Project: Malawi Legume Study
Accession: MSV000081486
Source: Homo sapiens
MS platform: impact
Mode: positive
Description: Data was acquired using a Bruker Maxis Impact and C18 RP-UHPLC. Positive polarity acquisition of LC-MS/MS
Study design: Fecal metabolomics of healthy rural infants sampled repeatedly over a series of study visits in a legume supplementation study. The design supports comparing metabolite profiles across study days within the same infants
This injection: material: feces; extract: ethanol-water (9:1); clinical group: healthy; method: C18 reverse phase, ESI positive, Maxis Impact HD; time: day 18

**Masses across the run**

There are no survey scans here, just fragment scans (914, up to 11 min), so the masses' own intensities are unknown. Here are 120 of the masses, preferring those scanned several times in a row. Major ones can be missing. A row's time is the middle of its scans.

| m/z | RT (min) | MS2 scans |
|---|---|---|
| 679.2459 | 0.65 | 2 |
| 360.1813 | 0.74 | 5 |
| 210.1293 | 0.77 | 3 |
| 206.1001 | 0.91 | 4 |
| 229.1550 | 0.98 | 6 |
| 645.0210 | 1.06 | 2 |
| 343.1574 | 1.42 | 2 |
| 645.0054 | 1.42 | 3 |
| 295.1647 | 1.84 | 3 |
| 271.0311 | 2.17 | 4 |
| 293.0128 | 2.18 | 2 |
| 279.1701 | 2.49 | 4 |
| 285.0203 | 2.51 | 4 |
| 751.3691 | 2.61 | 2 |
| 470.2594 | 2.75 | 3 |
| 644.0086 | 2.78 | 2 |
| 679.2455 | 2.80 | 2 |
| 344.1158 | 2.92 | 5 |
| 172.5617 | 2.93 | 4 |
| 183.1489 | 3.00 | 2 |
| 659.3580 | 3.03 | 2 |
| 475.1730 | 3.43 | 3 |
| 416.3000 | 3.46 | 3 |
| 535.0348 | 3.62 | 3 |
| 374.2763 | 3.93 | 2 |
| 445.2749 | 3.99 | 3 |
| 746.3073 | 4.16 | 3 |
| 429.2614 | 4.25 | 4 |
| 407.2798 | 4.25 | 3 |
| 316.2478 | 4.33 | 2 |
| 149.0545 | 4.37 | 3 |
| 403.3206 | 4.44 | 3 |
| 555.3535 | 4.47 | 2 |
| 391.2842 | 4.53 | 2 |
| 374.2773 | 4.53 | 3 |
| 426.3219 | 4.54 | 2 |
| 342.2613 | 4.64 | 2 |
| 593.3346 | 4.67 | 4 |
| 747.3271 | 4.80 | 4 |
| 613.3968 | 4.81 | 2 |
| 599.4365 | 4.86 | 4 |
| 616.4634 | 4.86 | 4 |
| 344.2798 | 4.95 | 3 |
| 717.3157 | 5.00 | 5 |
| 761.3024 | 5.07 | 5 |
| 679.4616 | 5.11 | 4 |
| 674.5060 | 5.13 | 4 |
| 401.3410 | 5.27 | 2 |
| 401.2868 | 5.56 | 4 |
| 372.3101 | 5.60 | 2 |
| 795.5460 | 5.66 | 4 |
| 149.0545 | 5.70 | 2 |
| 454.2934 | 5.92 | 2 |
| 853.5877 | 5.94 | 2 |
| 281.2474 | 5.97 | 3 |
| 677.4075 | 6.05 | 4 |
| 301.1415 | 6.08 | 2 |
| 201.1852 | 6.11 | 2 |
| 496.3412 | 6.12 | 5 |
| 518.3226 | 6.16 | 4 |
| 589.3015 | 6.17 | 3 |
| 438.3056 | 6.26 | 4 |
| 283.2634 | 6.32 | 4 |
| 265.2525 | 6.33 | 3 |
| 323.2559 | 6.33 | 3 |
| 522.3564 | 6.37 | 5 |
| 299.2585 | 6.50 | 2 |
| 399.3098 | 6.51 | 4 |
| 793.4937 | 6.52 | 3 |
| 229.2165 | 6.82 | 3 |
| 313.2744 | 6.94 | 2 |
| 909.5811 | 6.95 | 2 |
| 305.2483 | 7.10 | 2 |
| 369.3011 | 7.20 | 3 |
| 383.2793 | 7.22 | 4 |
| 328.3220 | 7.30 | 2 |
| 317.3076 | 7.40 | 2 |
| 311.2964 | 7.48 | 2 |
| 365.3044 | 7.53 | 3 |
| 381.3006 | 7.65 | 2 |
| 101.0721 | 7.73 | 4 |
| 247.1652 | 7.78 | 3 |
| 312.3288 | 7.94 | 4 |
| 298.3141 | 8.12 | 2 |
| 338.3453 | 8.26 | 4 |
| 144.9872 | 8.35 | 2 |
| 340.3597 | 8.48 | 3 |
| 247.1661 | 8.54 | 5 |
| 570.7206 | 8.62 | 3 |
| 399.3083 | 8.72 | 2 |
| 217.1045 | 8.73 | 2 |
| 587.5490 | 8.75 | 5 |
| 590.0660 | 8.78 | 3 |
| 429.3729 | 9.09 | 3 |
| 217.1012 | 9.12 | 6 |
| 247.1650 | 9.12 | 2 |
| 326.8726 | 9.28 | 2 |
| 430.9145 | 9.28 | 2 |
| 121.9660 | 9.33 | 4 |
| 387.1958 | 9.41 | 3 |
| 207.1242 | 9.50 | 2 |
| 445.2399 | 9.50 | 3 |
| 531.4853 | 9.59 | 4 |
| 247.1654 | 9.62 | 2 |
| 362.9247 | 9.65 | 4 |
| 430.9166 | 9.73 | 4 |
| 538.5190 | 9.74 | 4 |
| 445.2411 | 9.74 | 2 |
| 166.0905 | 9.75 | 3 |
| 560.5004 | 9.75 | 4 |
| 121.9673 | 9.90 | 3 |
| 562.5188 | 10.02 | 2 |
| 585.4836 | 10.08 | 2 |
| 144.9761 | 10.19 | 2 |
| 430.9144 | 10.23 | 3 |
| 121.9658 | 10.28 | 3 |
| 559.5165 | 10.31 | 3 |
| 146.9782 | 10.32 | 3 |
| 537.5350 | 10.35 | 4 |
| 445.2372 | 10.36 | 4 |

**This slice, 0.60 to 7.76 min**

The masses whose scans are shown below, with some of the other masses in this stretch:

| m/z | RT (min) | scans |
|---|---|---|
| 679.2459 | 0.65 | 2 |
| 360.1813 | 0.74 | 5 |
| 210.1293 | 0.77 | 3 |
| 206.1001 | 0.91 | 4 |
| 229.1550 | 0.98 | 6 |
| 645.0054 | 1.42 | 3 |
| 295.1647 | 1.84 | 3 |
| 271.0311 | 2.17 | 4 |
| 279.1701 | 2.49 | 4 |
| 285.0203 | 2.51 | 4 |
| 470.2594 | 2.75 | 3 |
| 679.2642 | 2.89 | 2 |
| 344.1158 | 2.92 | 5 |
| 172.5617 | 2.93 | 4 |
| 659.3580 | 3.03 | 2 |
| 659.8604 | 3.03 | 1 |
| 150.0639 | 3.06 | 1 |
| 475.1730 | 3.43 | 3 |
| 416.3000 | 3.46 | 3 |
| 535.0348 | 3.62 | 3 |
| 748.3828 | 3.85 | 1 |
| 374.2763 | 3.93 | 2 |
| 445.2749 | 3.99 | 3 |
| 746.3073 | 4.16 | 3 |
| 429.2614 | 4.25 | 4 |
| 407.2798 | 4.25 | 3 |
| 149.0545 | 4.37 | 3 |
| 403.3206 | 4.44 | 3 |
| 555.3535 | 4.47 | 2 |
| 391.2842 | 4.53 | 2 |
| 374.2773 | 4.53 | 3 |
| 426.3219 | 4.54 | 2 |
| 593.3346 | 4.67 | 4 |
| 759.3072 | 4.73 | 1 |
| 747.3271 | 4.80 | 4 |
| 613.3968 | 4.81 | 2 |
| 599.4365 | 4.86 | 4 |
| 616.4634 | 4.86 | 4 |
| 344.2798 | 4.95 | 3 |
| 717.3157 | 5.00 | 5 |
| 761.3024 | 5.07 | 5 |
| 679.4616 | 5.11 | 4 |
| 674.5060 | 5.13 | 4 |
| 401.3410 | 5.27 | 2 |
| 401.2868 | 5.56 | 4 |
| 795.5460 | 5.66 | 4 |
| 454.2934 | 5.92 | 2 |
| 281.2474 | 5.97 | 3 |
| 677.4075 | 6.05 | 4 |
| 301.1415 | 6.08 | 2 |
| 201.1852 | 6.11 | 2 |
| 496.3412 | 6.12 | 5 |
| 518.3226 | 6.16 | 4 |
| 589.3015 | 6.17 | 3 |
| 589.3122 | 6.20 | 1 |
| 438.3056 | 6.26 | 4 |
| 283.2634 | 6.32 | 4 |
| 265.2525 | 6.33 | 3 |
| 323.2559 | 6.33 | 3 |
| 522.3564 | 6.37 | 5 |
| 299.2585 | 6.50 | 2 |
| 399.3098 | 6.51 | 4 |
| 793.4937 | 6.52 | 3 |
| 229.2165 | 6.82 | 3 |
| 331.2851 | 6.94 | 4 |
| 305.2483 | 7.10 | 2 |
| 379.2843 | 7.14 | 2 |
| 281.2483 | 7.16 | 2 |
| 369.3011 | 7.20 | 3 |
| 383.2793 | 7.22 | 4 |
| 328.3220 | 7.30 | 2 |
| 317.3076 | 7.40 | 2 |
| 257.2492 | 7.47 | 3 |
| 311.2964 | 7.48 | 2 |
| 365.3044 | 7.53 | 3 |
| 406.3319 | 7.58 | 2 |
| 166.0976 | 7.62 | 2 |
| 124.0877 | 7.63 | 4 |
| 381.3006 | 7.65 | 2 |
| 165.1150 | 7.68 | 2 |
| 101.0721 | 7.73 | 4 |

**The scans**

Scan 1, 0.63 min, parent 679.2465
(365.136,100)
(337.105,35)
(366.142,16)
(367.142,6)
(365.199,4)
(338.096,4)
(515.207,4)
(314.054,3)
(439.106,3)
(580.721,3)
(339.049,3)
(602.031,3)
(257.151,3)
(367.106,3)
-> Unknown.

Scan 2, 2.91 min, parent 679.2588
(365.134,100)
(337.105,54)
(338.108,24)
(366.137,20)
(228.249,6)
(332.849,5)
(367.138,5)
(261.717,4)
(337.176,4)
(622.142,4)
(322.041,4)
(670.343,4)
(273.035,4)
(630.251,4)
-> Ranked ion formulas (unconfirmed): C26H48O18P+ 0.17.

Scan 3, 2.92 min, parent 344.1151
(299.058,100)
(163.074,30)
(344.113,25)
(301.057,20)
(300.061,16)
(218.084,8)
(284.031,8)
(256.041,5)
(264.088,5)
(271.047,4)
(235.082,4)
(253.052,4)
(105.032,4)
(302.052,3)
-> Reads as metal adduct ion. (p = 0.67)

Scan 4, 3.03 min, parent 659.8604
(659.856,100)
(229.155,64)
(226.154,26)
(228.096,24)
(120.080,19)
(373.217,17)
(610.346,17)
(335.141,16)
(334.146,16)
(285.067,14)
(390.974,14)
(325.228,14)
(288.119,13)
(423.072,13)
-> Fragments with one fitting formula: 120.080 C8H10N+.

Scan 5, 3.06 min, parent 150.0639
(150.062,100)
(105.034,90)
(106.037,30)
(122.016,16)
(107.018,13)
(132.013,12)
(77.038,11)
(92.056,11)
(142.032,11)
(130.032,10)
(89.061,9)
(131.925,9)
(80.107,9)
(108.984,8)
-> No confident match or formula.

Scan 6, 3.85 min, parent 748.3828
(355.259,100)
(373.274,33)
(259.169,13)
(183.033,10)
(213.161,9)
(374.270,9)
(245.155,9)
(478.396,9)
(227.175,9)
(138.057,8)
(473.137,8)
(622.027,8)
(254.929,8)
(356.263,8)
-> Tentative composition C36H59O16+. The selected precursor is its M+1 isotope peak.

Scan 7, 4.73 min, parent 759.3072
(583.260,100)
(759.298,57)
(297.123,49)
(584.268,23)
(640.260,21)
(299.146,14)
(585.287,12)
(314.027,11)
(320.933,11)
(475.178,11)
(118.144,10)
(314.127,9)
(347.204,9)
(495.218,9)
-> Ranked ion formulas (unconfirmed): C33H52NaO18+ 0.09.

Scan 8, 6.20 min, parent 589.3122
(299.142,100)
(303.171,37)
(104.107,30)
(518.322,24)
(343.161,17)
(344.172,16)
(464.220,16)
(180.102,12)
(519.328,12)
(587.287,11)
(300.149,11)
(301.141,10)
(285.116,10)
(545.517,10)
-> Fragments with one fitting formula: 104.107 C5H14NO+.

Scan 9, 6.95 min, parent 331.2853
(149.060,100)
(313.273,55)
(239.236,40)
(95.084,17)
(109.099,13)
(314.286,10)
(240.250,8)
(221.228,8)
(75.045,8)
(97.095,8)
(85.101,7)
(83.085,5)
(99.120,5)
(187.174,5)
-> Ion formula C19H39O4+; adduct and structure open. A better scan would help confirm this.

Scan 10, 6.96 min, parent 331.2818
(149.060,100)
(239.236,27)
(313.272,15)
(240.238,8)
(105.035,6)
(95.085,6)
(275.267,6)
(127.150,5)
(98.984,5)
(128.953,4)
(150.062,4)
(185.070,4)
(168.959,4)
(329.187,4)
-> Ion formula C19H39O4+; adduct and structure open. A better scan would help confirm this.

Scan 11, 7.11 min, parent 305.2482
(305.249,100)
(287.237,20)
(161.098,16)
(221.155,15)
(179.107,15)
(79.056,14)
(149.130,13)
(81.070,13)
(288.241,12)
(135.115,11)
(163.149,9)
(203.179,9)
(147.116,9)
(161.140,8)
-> Ion formula C20H33O2+; adduct and structure open.

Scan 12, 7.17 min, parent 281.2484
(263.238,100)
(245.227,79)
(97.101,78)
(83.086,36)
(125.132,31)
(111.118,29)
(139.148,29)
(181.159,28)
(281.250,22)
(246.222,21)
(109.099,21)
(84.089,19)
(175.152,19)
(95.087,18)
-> C18H33O2+; most likely C18H32O2 as [M+H]+. No structure assigned. (p = 0.80).
Assigned peaks: 83.086 C6H11+ | 95.087 C7H11+ | 97.101 C7H13+ | 111.118 C8H15+ | 125.132 C9H17+ | 139.148 C10H19+ | 181.159 C12H21O+ | 245.227 C18H29+ (loss of 2 H2O) | 263.238 C18H31O+ (loss of H2O) | 281.250 C18H33O2+ precursor

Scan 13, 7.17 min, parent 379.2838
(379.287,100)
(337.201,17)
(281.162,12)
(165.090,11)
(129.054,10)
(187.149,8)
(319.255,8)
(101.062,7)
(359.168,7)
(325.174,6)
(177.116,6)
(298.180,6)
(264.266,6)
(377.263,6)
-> Tentative composition C23H39O4+. A better scan would help confirm this.

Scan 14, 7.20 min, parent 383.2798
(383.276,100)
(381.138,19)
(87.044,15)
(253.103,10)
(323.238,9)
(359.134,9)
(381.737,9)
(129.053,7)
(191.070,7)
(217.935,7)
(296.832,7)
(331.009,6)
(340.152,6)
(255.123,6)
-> Tentative composition C22H39O5+. A better scan would help confirm this.

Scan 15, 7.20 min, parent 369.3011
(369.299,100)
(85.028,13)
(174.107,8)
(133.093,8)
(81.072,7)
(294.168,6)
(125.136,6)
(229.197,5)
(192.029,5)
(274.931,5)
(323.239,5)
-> Tentative composition C22H41O4+.

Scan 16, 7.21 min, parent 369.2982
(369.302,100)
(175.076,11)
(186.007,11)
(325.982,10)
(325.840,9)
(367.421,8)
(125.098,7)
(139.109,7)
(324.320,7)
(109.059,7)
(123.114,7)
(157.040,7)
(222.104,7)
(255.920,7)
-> Tentative composition C22H41O4+. A better scan would help confirm this.

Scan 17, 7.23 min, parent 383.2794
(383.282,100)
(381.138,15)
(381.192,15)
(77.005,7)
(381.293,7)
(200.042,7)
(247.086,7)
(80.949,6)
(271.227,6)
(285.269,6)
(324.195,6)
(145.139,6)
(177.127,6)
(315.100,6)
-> Tentative composition C22H39O5+. A better scan would help confirm this.

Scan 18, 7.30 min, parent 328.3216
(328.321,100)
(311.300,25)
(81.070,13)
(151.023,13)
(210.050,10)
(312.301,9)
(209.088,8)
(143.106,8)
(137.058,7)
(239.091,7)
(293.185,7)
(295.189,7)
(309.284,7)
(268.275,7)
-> Tentative composition C20H42NO2+.

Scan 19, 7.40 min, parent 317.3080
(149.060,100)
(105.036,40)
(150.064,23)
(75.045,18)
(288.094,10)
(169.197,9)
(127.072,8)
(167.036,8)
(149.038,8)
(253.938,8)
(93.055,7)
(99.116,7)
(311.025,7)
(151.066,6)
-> Ion formula C19H41O3+; adduct and structure open. A better scan would help confirm this.

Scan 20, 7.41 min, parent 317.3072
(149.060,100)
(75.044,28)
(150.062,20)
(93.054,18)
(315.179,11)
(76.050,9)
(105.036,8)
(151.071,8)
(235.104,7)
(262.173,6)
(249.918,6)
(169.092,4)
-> Ion formula C19H41O3+; adduct and structure open. A better scan would help confirm this.

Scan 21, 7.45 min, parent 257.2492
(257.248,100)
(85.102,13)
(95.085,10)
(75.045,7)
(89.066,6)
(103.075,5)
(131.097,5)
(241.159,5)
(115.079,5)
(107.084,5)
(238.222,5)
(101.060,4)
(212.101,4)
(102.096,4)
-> Tentative composition C16H33O2+.

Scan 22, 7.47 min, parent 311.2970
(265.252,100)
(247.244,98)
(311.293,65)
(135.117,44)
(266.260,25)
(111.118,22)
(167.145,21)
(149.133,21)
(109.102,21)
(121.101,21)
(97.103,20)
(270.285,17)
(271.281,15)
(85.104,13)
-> C20H39O2+; most likely C20H38O2 as [M+H]+. No structure assigned. A better scan would help confirm this. (p = 0.86).
Assigned peaks: 109.102 C8H13+ | 111.118 C8H15+ | 121.101 C9H13+ | 135.117 C10H15+ | 149.133 C11H17+ | 265.252 C18H33O+ (loss of C2H6O) | 311.293 C20H39O2+ precursor

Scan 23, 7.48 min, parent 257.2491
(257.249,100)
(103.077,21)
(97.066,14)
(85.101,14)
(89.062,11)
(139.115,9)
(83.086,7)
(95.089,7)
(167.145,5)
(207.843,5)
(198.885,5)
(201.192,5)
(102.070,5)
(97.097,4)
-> Ion formula C16H33O2+; adduct and structure open.

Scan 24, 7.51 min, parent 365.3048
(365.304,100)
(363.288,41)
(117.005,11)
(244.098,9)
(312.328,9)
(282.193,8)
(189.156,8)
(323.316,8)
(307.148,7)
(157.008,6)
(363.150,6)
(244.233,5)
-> Tentative composition C23H41O3+. A better scan would help confirm this.

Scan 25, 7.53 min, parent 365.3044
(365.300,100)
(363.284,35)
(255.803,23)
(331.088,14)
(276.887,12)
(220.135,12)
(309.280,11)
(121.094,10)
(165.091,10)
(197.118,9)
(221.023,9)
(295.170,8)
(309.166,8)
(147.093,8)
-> Tentative composition C23H41O3+. A better scan would help confirm this.

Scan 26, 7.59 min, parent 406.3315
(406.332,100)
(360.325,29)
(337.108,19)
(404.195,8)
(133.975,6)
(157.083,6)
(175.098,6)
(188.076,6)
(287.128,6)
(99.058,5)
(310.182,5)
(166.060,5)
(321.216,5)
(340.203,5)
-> Tentative composition C25H44NO3+.

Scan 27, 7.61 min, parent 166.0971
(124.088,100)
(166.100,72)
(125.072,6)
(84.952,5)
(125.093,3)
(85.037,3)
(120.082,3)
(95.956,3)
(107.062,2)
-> Ranked ion formulas (unconfirmed): C8H12N3O+ 0.56. If right, neutral C8H11N3O, [M+H]+. Fragments with one fitting formula: 125.072 C6H9N2O+.

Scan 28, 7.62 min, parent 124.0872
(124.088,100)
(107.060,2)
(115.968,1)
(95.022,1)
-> C6H10N3+; most likely C6H9N3 as [M+H]+. No structure assigned.

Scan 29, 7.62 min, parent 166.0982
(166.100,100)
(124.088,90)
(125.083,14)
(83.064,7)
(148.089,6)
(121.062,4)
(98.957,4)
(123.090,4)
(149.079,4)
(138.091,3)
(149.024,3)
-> Ranked ion formulas (unconfirmed): C8H12N3O+ 0.77. If right, neutral C8H11N3O, [M+H]+. Neutral losses: C2H2O to 124.088.

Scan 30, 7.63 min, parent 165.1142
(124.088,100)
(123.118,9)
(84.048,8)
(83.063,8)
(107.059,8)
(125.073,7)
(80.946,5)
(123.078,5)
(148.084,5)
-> Ranked ion formulas (unconfirmed): C8H13N4+ 0.81. Assuming C8H13N4+: fragment formulas: 124.088 C6H10N3+, 107.059 C6H7N2+.

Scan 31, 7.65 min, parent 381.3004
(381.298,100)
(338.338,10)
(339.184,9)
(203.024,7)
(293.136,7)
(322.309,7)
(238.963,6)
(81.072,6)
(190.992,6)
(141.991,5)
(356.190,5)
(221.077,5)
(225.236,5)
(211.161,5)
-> Tentative composition C23H41O4+. A better scan would help confirm this.

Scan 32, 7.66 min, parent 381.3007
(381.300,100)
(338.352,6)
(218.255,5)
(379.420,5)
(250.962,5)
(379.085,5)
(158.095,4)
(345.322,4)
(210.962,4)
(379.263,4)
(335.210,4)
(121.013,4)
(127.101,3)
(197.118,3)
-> Tentative composition C23H41O4+. A better scan would help confirm this.

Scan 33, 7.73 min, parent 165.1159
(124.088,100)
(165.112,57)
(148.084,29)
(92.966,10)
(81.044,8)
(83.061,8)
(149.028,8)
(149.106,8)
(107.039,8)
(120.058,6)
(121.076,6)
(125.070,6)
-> Fragments with one fitting formula: 83.061 C4H7N2+.

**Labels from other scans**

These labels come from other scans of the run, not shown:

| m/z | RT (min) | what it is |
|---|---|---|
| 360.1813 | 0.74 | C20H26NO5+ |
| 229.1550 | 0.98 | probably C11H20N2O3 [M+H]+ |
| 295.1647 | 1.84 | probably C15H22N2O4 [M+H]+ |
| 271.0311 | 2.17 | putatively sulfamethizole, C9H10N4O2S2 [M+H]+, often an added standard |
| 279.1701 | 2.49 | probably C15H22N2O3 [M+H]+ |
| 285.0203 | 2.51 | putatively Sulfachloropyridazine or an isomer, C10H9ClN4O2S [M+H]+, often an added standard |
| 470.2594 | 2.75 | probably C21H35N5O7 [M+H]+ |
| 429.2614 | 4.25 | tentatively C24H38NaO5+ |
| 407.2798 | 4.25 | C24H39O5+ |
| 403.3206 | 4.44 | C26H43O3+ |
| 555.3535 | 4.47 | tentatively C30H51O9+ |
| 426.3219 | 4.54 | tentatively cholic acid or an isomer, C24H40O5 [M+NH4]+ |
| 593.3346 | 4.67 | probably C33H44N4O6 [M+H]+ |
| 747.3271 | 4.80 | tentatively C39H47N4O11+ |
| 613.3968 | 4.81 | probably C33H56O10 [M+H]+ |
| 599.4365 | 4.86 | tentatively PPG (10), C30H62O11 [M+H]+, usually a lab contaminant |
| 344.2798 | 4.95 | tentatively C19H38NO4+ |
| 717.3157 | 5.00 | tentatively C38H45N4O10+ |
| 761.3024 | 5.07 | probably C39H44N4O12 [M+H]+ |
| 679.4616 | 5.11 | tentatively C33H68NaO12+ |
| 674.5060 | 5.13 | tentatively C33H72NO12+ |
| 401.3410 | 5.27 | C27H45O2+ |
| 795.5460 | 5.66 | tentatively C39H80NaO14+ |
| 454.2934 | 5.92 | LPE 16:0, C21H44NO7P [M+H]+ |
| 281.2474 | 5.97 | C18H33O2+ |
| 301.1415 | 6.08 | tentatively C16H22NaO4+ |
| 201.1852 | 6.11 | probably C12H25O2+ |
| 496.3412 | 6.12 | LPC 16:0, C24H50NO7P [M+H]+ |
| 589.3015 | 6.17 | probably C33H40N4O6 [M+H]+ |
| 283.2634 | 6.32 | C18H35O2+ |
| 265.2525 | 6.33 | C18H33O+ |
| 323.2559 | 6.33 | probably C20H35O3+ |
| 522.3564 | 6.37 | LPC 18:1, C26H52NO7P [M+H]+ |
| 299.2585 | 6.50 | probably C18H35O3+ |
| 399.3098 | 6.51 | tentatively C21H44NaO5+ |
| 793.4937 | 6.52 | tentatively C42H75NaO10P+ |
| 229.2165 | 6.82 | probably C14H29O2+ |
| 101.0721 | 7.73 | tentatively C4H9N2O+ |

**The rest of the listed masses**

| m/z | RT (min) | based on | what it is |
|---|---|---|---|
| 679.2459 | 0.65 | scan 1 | not assigned |
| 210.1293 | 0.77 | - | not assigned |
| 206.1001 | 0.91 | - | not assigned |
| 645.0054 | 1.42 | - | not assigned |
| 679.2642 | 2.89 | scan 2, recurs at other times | not assigned (perhaps background, or a peak's tail) |
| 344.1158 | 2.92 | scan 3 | probably a metal adduct ion |
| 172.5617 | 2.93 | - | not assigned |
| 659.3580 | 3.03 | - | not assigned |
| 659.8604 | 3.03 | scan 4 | not assigned |
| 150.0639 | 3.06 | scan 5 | not assigned |
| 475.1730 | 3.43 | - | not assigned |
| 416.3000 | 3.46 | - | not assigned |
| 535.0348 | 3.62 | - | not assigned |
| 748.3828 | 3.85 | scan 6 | perhaps an isotope peak of C36H59O16+ |
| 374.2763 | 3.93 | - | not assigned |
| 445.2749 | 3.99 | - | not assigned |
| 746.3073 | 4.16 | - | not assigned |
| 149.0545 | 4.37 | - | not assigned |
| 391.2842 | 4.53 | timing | probably [M+H-H2O]+ of the molecule that gives 426.3219 (tentatively cholic acid or an isomer) |
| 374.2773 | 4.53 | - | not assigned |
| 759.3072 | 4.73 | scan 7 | not assigned |
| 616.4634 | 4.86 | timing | probably [M+NH4]+ of the molecule that gives 599.4365 (tentatively PPG (10)), usually a lab contaminant |
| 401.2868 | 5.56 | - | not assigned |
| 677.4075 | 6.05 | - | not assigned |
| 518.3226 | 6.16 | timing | probably [M+Na]+ of the molecule that gives 496.3412 (LPC 16:0) |
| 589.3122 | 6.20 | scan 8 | not assigned |
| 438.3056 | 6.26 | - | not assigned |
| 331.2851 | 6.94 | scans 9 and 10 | probably C19H39O4+ |
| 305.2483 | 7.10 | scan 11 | probably C20H33O2+ |
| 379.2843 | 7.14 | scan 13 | tentatively C23H39O4+ |
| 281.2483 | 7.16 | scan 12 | probably C18H32O2 [M+H]+ |
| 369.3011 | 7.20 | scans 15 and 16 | tentatively C22H41O4+ |
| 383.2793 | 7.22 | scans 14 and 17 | tentatively C22H39O5+ |
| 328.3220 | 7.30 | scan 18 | tentatively C20H42NO2+ |
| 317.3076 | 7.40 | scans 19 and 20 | probably C19H41O3+ |
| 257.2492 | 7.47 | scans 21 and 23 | tentatively C16H33O2+ |
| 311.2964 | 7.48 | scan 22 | probably C20H38O2 [M+H]+ |
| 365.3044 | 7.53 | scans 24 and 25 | tentatively C23H41O3+ |
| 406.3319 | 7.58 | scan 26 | tentatively C25H44NO3+ |
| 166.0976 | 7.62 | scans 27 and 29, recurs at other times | not assigned (perhaps background, or a peak's tail) |
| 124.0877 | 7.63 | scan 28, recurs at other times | probably C6H9N3 [M+H]+ (perhaps background, or a peak's tail) |
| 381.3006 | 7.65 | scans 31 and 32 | tentatively C23H41O4+ |
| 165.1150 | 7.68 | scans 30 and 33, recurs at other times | not assigned (perhaps background, or a peak's tail) |

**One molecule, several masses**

- At 4.54 min, 2 masses probably come from one molecule, tentatively cholic acid or an isomer (C24H40O5): 426.3219 [M+NH4]+ and 391.2842 [M+H-H2O]+.
- At 4.86 min, 2 masses probably come from one molecule, tentatively PPG (10) (C30H62O11), usually a lab contaminant: 599.4365 [M+H]+ and 616.4634 [M+NH4]+.
- At 6.12 min, 2 masses probably come from one molecule, LPC 16:0 (C24H50NO7P): 496.3412 [M+H]+ and 518.3226 [M+Na]+.